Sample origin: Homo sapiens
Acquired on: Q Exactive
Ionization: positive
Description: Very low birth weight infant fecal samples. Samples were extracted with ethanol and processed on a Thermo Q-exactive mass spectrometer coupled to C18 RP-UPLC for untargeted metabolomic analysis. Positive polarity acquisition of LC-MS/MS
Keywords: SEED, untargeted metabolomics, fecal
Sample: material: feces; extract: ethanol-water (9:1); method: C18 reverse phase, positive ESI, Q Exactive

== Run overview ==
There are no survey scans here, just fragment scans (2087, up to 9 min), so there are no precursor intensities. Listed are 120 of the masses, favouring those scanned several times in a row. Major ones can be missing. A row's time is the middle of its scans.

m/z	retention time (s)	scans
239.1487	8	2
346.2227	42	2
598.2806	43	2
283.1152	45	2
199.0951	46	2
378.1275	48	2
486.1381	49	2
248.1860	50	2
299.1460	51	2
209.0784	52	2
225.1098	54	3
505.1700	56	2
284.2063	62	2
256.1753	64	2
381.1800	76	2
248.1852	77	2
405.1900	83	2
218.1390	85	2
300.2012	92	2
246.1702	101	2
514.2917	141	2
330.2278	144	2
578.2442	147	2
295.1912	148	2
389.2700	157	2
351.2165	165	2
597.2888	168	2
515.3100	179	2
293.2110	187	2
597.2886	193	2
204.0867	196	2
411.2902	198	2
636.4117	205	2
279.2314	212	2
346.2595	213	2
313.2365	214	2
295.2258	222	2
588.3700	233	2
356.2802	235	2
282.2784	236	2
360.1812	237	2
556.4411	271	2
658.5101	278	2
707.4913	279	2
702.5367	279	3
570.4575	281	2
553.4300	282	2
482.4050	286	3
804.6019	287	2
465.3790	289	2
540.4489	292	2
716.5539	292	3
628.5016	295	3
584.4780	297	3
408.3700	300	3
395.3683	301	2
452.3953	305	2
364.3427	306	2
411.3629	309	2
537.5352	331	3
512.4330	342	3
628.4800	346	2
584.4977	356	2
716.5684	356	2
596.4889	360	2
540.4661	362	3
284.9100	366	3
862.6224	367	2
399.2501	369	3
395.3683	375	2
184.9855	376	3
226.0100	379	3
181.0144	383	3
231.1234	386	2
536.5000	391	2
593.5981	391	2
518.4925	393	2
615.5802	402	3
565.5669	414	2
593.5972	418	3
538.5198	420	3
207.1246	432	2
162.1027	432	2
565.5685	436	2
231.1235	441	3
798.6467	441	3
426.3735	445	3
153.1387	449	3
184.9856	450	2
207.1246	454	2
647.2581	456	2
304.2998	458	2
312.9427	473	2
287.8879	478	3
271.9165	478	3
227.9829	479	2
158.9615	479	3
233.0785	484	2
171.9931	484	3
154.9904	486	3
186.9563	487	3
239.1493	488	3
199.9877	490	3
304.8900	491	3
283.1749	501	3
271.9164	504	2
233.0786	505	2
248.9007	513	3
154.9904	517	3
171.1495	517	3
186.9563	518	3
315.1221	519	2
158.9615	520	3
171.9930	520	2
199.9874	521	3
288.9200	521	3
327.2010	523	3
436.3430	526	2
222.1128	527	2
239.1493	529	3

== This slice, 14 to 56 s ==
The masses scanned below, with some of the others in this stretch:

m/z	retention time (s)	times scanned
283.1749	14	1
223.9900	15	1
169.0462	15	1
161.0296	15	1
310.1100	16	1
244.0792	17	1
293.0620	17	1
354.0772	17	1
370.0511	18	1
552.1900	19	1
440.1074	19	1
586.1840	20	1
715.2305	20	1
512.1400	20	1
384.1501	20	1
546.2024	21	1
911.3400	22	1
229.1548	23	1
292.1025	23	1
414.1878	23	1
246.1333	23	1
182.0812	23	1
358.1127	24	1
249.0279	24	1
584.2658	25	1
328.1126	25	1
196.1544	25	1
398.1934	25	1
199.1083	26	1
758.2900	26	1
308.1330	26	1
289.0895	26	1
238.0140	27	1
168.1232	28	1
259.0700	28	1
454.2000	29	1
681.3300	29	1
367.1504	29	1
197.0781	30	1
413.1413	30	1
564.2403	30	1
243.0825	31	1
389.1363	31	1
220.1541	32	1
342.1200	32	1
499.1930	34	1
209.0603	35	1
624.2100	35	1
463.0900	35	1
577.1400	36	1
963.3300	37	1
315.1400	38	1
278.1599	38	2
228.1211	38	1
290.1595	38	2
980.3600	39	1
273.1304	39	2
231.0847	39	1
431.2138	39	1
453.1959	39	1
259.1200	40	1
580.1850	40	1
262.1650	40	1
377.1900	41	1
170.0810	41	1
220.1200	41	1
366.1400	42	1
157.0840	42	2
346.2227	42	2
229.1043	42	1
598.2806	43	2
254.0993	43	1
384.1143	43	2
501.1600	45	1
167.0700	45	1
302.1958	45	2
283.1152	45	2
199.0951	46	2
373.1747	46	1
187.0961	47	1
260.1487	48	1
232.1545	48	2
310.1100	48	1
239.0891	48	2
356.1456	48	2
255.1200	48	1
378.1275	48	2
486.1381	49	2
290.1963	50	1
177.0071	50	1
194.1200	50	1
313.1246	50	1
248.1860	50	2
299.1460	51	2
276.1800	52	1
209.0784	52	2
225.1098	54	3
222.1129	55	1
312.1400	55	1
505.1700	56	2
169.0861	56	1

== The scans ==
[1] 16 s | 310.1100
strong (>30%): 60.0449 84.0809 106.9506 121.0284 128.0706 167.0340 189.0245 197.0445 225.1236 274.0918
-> Small ions: 84.0809 C5H10N+, 60.0449 C2H6NO+.

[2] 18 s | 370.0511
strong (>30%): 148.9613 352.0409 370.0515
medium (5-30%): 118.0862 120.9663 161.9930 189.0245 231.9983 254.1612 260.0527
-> Ion formula C11H18KNNaO9+; adduct and structure open. Another ion of the same compound would help confirm this.

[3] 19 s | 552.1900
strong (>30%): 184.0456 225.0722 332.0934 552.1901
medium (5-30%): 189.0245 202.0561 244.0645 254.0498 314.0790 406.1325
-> Glycan H-Trisaccharide, CC(=O)NC1C(O)OC(CO)C(OC2OC(CO)C(O)C(O)C2OC2OC(C)C(O)C(O)C2O)C1O or a close isomer (C20H35NO15, [M+Na]+). (p = 0.92). Likely class: Organooxygen compounds. A better scan would help confirm this.
Fragment ions:
m/z 184.0456 C4H10NO7+
m/z 202.0561 C4H12NO8+
m/z 225.0722 C9H14NaO5+
m/z 332.0934 C11H19NNaO9+
m/z 406.1325 C14H25NNaO11+
m/z 552.1901 C20H35NNaO15+ (precursor)

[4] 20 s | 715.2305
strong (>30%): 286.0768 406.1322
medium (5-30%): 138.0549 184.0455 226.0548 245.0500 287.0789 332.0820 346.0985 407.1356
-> Ranked ion formulas (unconfirmed): C29H39N4O17+ 0.08.

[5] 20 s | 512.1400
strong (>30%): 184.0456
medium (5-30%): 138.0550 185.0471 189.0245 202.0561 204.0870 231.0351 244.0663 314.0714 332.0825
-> Ranked ion formulas (unconfirmed): C22H26NO13+ 0.85. The first would be C22H22O13 as [M+NH4]+. Assuming C22H26NO13+: fragment formulas: 332.0825 C9H18NO12+, 314.0714 C9H16NO11+, 244.0663 C6H14NO9+, 204.0870 C8H14NO5+, 202.0561 C4H12NO8+, 184.0456 C4H10NO7+.

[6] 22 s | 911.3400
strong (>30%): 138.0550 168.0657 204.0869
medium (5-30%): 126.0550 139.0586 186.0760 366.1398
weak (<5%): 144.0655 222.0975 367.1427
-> Neutral formula C34H58N2O26 ([M+H]+); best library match Glycan Man3b, SMILES CC(=O)NC1C(O)OC(CO)C(OC2OC(CO)C(OC3OC(COC4OC(CO)C(O)C(OC5OC(CO)C(O)C(O)C5O)C4O)C(O)C(O)C3O)C(O)C2NC(C)=O)C1O. The spectrum does not separate it from Glycan Man3a (CC(=O)NC1C(O)OC(CO)C(OC2OC(CO)C(OC3OC(COC4OC(CO)C(O)C(O)C4O)C(O)C(OC4OC(CO)C(O)C(O)C4O)C3O)C(O)C2NC(C)=O)C1O).
Fragment ions:
m/z 126.0550 C6H8NO2+
m/z 138.0550 C7H8NO2+
m/z 168.0657 C8H10NO3+
m/z 186.0760 C8H12NO4+
m/z 204.0869 C8H14NO5+
m/z 366.1398 C14H24NO10+

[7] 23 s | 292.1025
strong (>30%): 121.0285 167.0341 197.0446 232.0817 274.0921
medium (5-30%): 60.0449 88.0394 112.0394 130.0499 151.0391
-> Ion formula C11H18NO8+; adduct and structure open. (p = 1.00).
Fragment ions:
m/z 60.0449 C2H6NO+
m/z 88.0394 C3H6NO2+
m/z 112.0394 C5H6NO2+
m/z 121.0285 C7H5O2+
m/z 130.0499 C5H8NO3+
m/z 151.0391 C8H7O3+
m/z 167.0341 C8H7O4+
m/z 197.0446 C9H9O5+
m/z 232.0817 C9H14NO6+ (loss of C2H4O2)
m/z 274.0921 C11H16NO7+ (loss of H2O)

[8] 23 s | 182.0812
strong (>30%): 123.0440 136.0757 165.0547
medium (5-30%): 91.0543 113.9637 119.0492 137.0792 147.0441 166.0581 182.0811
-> [M+H]+ of Tyrosine (C9H11NO3); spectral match. NC(Cc1ccc(O)cc1)C(=O)O.
Fragment ions:
m/z 91.0543 C7H7+ (loss of C2H5NO3)
m/z 119.0492 C8H7O+ (loss of CH5NO2)
m/z 123.0440 C7H7O2+ (loss of C2H5NO)
m/z 136.0757 C8H10NO+ (loss of CH2O2)
m/z 147.0441 C9H7O2+ (loss of H2O + NH3)
m/z 165.0547 C9H9O3+ (loss of NH3)
m/z 182.0811 C9H12NO3+ (precursor)

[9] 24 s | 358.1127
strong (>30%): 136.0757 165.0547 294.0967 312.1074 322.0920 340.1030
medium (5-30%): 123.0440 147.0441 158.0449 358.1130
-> Likely formula C15H19NO9 ([M+H]+, ion C15H20NO9+). (p = 0.97). Likely class: Carboxylic acids and derivatives.
Ranked candidates for C15H19NO9 [M+H]+:
O=C(O)C(Cc1ccc(O)cc1)NC(=O)C1OC(O)C(O)C(O)C1O (in silico), p=0.16
none of these, p=0.84
Fragment ions:
m/z 123.0440 C7H7O2+
m/z 136.0757 C8H10NO+
m/z 147.0441 C9H7O2+
m/z 158.0449 C6H8NO4+
m/z 165.0547 C9H9O3+
m/z 294.0967 C14H16NO6+ (loss of CH2O2 + H2O)
m/z 312.1074 C14H18NO7+ (loss of CH2O2)
m/z 322.0920 C15H16NO7+ (loss of 2 H2O)
m/z 340.1030 C15H18NO8+ (loss of H2O)
m/z 358.1130 C15H20NO9+ (precursor)

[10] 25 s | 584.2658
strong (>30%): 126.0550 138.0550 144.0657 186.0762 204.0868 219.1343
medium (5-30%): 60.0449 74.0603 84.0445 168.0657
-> Likely formula C23H41N3O14 ([M+H]+, ion C23H42N3O14+). (p = 0.97).
Fragment ions:
m/z 60.0449 C2H6NO+
m/z 74.0603 C3H8NO+
m/z 84.0445 C4H6NO+
m/z 126.0550 C6H8NO2+
m/z 138.0550 C7H8NO2+
m/z 144.0657 C6H10NO3+
m/z 168.0657 C8H10NO3+
m/z 186.0762 C8H12NO4+
m/z 204.0868 C8H14NO5+
m/z 219.1343 C9H19N2O4+

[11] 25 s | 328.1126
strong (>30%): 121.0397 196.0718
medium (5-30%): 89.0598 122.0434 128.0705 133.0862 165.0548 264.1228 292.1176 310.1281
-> Precursor loses C5H8O4 to 196.0718. Small ions: 133.0862 C6H13O3+, 89.0598 C4H9O2+.

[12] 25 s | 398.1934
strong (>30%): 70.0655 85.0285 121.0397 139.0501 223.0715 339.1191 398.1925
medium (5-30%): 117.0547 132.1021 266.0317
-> Ranked ion formulas (unconfirmed): C19H24N7O3+ 0.09. Precursor loses C3H9N to 339.1191. Small ions: 139.0501 C6H7N2O2+, 132.1021 C6H14NO2+, 117.0547 C5H9O3+, 85.0285 C4H5O2+, 70.0655 C4H8N+.

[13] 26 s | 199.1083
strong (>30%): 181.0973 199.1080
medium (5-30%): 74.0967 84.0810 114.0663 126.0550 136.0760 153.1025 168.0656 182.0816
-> Comes out with scan 8, and the two masses fit one molecule, C9H11NO3, as [M+H]+ there and [M+NH4]+ here. So this ion is probably C9H15N2O3+.
Fragment ions:
m/z 74.0967 C4H12N+
m/z 84.0810 C5H10N+
m/z 126.0550 C6H8NO2+ (loss of C3H7NO)
m/z 136.0760 C8H10NO+ (loss of CH5NO2)
m/z 153.1025 C8H13N2O+ (loss of CH2O2)
m/z 168.0656 C8H10NO3+ (loss of CH5N)
m/z 181.0973 C9H13N2O2+ (loss of H2O)
m/z 182.0816 C9H12NO3+ (loss of NH3)
m/z 199.1080 C9H15N2O3+ (precursor)

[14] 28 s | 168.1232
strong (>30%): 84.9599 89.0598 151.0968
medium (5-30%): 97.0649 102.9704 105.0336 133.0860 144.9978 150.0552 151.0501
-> Likely formula C6H14O4 ([M+NH4]+, ion C6H18NO4+). (p = 0.94).
Ranked candidates for C6H14O4 [M+NH4]+:
Triethylene glycol, OCCOCCOCCO, p=0.52
1-[1-(1-hydroxyethoxy)ethoxy]ethanol, CC(O)OC(C)OC(C)O, p=0.03
none of these, p=0.45
Fragment ions:
m/z 89.0598 C4H9O2+
m/z 97.0649 C6H9O+
m/z 133.0860 C6H13O3+ (loss of H2O + NH3)
m/z 151.0968 C6H15O4+ (loss of NH3)

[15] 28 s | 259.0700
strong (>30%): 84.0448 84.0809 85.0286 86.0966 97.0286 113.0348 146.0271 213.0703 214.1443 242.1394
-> Small ions: 85.0286 C4H5O2+, 84.0809 C5H10N+, 84.0448 C4H6NO+.

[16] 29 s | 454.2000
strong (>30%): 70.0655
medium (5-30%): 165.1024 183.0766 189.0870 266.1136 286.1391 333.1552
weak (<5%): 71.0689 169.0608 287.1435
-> Ranked ion formulas (unconfirmed): C21H32N3O6S+ 0.18. Small ions: 70.0655 C4H8N+.

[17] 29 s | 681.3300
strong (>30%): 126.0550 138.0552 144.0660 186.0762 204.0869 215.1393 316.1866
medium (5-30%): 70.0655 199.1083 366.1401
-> Small ions: 144.0660 C6H10NO3+, 70.0655 C4H8N+.

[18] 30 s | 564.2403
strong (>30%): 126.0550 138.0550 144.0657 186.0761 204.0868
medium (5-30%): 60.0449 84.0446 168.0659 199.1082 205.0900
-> Likely formula C23H37N3O13 ([M+H]+, ion C23H38N3O13+). (p = 0.94).
Fragment ions:
m/z 60.0449 C2H6NO+
m/z 84.0446 C4H6NO+
m/z 126.0550 C6H8NO2+
m/z 138.0550 C7H8NO2+
m/z 144.0657 C6H10NO3+
m/z 168.0659 C8H10NO3+
m/z 186.0761 C8H12NO4+
m/z 199.1082 C9H15N2O3+
m/z 204.0868 C8H14NO5+

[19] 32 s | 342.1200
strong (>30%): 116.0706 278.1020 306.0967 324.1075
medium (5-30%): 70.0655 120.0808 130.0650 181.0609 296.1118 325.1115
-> Likely formula C15H19NO8 ([M+H]+, ion C15H20NO8+). (p = 0.96).
Ranked candidates for C15H19NO8 [M+H]+:
O=C(O)C(Cc1ccccc1)NC(=O)C1OC(O)C(O)C(O)C1O (in silico), p=0.15
O=C(O)C(Cc1ccccc1)NCC(=O)C(O)C(O)C(O)C(=O)O, p=0.05
none of these, p=0.80
Fragment ions:
m/z 70.0655 C4H8N+
m/z 116.0706 C5H10NO2+
m/z 120.0808 C8H10N+
m/z 130.0650 C9H8N+
m/z 278.1020 C14H16NO5+ (loss of CH2O2 + H2O)
m/z 296.1118 C14H18NO6+ (loss of CH2O2)
m/z 306.0967 C15H16NO6+ (loss of 2 H2O)
m/z 324.1075 C15H18NO7+ (loss of H2O)

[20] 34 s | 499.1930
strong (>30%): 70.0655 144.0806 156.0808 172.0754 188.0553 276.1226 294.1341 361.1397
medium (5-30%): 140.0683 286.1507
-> Ranked ion formulas (unconfirmed): C22H31N2O11+ 0.48. Small ions: 156.0808 C11H10N+, 144.0806 C10H10N+, 70.0655 C4H8N+.

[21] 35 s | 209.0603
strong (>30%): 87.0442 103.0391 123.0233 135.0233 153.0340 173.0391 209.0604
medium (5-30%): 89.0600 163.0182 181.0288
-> Level 4: C14H9O2+.

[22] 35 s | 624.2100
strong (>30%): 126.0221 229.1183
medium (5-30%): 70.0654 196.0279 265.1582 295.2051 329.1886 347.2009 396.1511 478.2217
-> Small ions: 70.0654 C4H8N+.

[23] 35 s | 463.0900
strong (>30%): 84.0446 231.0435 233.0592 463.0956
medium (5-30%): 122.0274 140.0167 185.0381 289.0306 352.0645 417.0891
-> Small ions: 84.0446 C4H6NO+.

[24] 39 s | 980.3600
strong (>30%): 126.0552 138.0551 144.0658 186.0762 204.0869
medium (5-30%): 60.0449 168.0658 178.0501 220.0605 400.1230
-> Small ions: 144.0658 C6H10NO3+, 60.0449 C2H6NO+.

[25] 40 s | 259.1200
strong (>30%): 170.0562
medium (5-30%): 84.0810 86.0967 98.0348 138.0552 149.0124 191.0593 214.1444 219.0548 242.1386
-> Small ions: 138.0552 C7H8NO2+, 86.0967 C5H12N+, 84.0810 C5H10N+.

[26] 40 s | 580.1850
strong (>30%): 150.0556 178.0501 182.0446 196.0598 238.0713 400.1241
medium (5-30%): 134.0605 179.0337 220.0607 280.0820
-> Likely formula C23H33NO16 ([M+H]+, ion C23H34NO16+). (p = 0.92).
Fragment ions:
m/z 134.0605 C8H8NO+
m/z 150.0556 C8H8NO2+
m/z 178.0501 C9H8NO3+
m/z 179.0337 C9H7O4+
m/z 182.0446 C8H8NO4+
m/z 196.0598 C9H10NO4+
m/z 220.0607 C11H10NO4+
m/z 238.0713 C11H12NO5+
m/z 280.0820 C13H14NO6+
m/z 400.1241 C17H22NO10+

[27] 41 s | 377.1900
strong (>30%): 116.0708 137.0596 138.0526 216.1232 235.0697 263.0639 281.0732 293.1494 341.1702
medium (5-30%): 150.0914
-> Likely formula C16H28N2O8 ([M+H]+, ion C16H29N2O8+). (p = 0.90).
Fragment ions:
m/z 116.0708 C5H10NO2+
m/z 137.0596 C8H9O2+
m/z 150.0914 C9H12NO+
m/z 216.1232 C10H18NO4+
m/z 263.0639 C9H13NO8+•
m/z 293.1494 C15H21N2O4+
m/z 341.1702 C16H25N2O6+ (loss of 2 H2O)

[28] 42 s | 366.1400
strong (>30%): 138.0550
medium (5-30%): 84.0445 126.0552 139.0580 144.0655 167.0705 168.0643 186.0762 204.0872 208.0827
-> Gal.beta.1-4GlcNAc, CC(=O)NC1C(O)OC(CO)C(OC2OC(CO)C(O)C(O)C2O)C1O or a close isomer (C14H25NO11, [M+H-H2O]+). (p = 0.92).
Ranked candidates for C14H25NO11 [M+H-H2O]+:
Gal.beta.1-4GlcNAc, CC(=O)NC1C(O)OC(CO)C(OC2OC(CO)C(O)C(O)C2O)C1O, p=0.36
Glycan Lacto-N-biose, CC(=O)NC1C(O)OC(CO)C(O)C1OC1OC(CO)C(O)C(O)C1O, p=0.06
none of these, p=0.58
Fragment ions:
m/z 84.0445 C4H6NO+
m/z 126.0552 C6H8NO2+
m/z 138.0550 C7H8NO2+
m/z 144.0655 C6H10NO3+
m/z 167.0705 C9H11O3+
m/z 186.0762 C8H12NO4+
m/z 204.0872 C8H14NO5+
m/z 208.0827 C7H14NO6+

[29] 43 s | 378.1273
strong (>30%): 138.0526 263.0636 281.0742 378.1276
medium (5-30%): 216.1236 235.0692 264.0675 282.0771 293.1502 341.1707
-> Likely formula C15H21N3O7 ([M+Na]+, ion C15H21N3NaO7+). (p = 0.98).
Ranked candidates for C15H21N3O7 [M+Na]+:
O=C(O)CCC(NC(=O)C1CCC(=O)N1)C(=O)N1CCCC1C(=O)O (in silico), p=0.19
none of these, p=0.81
Fragment ions:
m/z 138.0526 C5H9NNaO2+
m/z 216.1236 C10H18NO4+
m/z 235.0692 C9H12N2NaO4+
m/z 263.0636 C10H12N2NaO5+
m/z 281.0742 C10H14N2NaO6+ (loss of C5H7NO)
m/z 378.1276 C15H21N3NaO7+ (precursor)

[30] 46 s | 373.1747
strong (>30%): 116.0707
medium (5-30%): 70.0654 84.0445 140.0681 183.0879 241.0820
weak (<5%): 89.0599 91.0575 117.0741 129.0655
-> Appears at about the same time as scan 29, and together they fit one molecule, C15H21N3O7, as [M+Na]+ there and [M+NH4]+ here. Going by this scan only: Small ions: 116.0707 C5H10NO2+, 84.0445 C4H6NO+, 70.0654 C4H8N+.

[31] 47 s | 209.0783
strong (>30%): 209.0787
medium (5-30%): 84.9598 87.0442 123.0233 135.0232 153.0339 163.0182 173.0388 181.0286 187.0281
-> Small ions: 87.0442 C4H7O2+.

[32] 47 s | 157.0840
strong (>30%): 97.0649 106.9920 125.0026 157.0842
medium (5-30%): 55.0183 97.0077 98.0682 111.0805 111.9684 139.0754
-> Best ion formula, uncertain: C6H14NaO3+. A better scan would help confirm this.

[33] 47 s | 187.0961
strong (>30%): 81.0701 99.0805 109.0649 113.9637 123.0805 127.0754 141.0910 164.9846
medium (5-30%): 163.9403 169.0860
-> Ion formula C9H15O4+; adduct and structure open. A better scan would help confirm this. (p = 0.96).
Fragment ions:
m/z 81.0701 C6H9+
m/z 99.0805 C6H11O+ (loss of C3H4O3)
m/z 109.0649 C7H9O+ (loss of C2H6O3)
m/z 123.0805 C8H11O+ (loss of CH2O2 + H2O)
m/z 127.0754 C7H11O2+ (loss of C2H4O2)
m/z 141.0910 C8H13O2+ (loss of CH2O2)
m/z 169.0860 C9H13O3+ (loss of H2O)

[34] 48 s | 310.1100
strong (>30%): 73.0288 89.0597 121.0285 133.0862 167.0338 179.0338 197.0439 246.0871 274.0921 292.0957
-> Small ions: 133.0862 C6H13O3+, 89.0597 C4H9O2+, 73.0288 C3H5O2+.

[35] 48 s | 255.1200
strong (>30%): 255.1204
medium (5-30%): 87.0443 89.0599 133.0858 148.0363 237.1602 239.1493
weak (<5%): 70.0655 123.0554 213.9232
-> Small ions: 89.0599 C4H9O2+, 87.0443 C4H7O2+, 70.0655 C4H8N+.

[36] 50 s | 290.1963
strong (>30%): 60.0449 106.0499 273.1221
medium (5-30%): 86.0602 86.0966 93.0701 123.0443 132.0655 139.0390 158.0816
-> Likely formula C14H27NO5 ([M+H]+, ion C14H28NO5+). (p = 0.80).
Ranked candidates for C14H27NO5 [M+H]+:
3-hydroxyundecanoyl serine, CCCCCCCCC(O)CC(=O)NC(CO)C(=O)O (in silico), p=0.08
CCCCCCC(O)CCCC(=O)NC(CO)C(=O)O (in silico), p=0.04
none of these, p=0.88
Fragment ions:
m/z 60.0449 C2H6NO+
m/z 86.0602 C4H8NO+
m/z 86.0966 C5H12N+
m/z 93.0701 C7H9+
m/z 106.0499 C3H8NO3+
m/z 123.0443 C7H7O2+
m/z 132.0655 C5H10NO3+
m/z 139.0390 C7H7O3+
m/z 158.0816 C7H12NO3+

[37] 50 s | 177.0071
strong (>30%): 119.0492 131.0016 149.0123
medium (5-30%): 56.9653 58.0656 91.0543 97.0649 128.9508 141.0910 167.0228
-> Reads as calcium adduct ion (CaC4H9O5+). (p = 0.87)

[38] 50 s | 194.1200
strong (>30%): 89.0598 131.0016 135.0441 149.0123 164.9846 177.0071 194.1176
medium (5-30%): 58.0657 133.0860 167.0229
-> Likely formula C11H15NO2 ([M+H]+, ion C11H16NO2+). Much of the strong signal is not assigned to this ion.

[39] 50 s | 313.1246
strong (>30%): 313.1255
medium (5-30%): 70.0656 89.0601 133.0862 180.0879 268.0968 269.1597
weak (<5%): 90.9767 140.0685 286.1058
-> Small ions: 133.0862 C6H13O3+, 89.0601 C4H9O2+, 70.0656 C4H8N+.

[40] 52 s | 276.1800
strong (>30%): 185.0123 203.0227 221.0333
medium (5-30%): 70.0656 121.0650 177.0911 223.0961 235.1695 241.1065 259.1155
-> Best ion formula, uncertain: C13H26NO5+. A better scan would help confirm this. Much of the strong signal is not assigned to this ion.

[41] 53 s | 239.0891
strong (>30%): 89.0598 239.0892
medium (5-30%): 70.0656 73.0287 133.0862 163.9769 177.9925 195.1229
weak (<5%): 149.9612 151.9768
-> Small ions: 133.0862 C6H13O3+, 89.0598 C4H9O2+, 73.0287 C3H5O2+, 70.0656 C4H8N+.

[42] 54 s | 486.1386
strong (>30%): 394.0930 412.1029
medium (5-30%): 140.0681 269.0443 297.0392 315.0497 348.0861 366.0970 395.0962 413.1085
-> Ranked ion formulas (unconfirmed): C24H24NO10+ 0.42; C22H25NNaO10+ 0.15.

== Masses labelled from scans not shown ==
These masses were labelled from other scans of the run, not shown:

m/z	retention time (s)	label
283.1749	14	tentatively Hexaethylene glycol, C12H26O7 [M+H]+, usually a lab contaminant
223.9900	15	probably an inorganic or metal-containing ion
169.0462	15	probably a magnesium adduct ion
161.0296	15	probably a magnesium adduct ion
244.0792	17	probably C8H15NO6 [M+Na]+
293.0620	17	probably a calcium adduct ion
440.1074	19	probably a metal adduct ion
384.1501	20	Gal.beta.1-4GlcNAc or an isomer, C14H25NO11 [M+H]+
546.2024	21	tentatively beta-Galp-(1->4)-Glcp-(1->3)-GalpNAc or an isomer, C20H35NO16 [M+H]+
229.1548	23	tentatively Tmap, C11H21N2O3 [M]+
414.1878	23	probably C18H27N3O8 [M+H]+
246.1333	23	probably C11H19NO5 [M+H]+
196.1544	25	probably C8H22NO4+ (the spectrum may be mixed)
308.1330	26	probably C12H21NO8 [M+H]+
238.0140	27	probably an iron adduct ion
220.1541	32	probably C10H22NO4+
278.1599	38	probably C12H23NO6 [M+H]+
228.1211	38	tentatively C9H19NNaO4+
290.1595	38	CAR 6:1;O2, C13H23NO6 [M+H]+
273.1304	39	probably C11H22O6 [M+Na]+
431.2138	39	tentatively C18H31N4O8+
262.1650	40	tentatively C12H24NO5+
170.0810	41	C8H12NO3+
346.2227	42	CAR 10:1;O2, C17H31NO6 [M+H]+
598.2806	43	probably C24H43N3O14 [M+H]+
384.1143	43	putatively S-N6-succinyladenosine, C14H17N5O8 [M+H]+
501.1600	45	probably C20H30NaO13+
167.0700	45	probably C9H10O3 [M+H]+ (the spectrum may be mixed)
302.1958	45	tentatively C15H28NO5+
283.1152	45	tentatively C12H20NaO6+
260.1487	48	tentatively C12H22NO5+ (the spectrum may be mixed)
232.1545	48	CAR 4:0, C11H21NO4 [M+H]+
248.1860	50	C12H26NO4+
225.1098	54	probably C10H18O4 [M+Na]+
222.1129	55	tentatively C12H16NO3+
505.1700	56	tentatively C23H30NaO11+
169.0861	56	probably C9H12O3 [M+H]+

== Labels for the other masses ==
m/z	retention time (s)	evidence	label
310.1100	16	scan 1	unknown
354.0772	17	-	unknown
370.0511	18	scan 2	probably C11H18KNNaO9+
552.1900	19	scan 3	likely Glycan H-Trisaccharide or an isomer, C20H35NO15 [M+Na]+
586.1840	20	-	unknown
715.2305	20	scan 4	unknown
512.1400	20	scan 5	unknown
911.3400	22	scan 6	putatively Glycan Man3b or an isomer, C34H58N2O26 [M+H]+
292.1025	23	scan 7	C11H18NO8+
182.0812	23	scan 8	putatively Tyrosine, C9H11NO3 [M+H]+
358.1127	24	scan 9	probably C15H19NO9 [M+H]+
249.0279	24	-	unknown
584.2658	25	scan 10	probably C23H41N3O14 [M+H]+
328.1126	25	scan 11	unknown
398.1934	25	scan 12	unknown
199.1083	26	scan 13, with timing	probably [M+NH4]+ of the molecule that gives 182.0812 (putatively Tyrosine)
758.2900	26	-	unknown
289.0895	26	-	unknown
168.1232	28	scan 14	probably C6H14O4 [M+NH4]+
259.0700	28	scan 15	unknown
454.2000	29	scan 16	unknown
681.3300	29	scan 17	unknown
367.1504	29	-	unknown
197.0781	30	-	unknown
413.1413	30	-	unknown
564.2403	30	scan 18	probably C23H37N3O13 [M+H]+
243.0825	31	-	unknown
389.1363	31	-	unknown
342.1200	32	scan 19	probably C15H19NO8 [M+H]+
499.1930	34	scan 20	unknown
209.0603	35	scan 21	C14H9O2+
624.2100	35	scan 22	unknown
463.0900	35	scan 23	unknown
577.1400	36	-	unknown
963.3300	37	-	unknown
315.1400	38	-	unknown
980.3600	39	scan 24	unknown
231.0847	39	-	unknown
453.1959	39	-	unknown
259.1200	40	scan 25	unknown
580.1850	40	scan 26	probably C23H33NO16 [M+H]+
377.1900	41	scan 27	probably C16H28N2O8 [M+H]+
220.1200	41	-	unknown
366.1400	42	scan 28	Gal.beta.1-4GlcNAc or an isomer, C14H25NO11 [M+H-H2O]+
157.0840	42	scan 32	tentatively C6H14NaO3+
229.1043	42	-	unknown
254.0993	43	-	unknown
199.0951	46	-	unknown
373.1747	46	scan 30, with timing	probably [M+NH4]+ of the molecule that gives 378.1275 (C15H21N3O7)
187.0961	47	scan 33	probably C9H15O4+
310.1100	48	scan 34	unknown
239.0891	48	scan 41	unknown
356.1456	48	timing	probably [M+H]+ of the molecule that gives 378.1275 (C15H21N3O7)
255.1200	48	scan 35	unknown
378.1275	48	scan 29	probably C15H21N3O7 [M+Na]+
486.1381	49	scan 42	unknown
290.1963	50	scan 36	probably C14H27NO5 [M+H]+
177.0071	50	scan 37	probably a calcium adduct ion
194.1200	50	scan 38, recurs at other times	probably C11H15NO2 [M+H]+ (the spectrum may be mixed) (perhaps background, or a peak's tail)
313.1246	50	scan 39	unknown
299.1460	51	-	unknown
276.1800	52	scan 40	tentatively C13H26NO5+ (the spectrum may be mixed)
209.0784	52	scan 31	unknown
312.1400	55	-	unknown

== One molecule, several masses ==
- At 23 s, 2 masses probably come from one molecule, putatively Tyrosine (C9H11NO3): 182.0812 [M+H]+ and 199.1083 [M+NH4]+.
- At 48 s, 3 masses probably come from one molecule, C15H21N3O7: 378.1275 [M+Na]+, 356.1456 [M+H]+ and 373.1747 [M+NH4]+.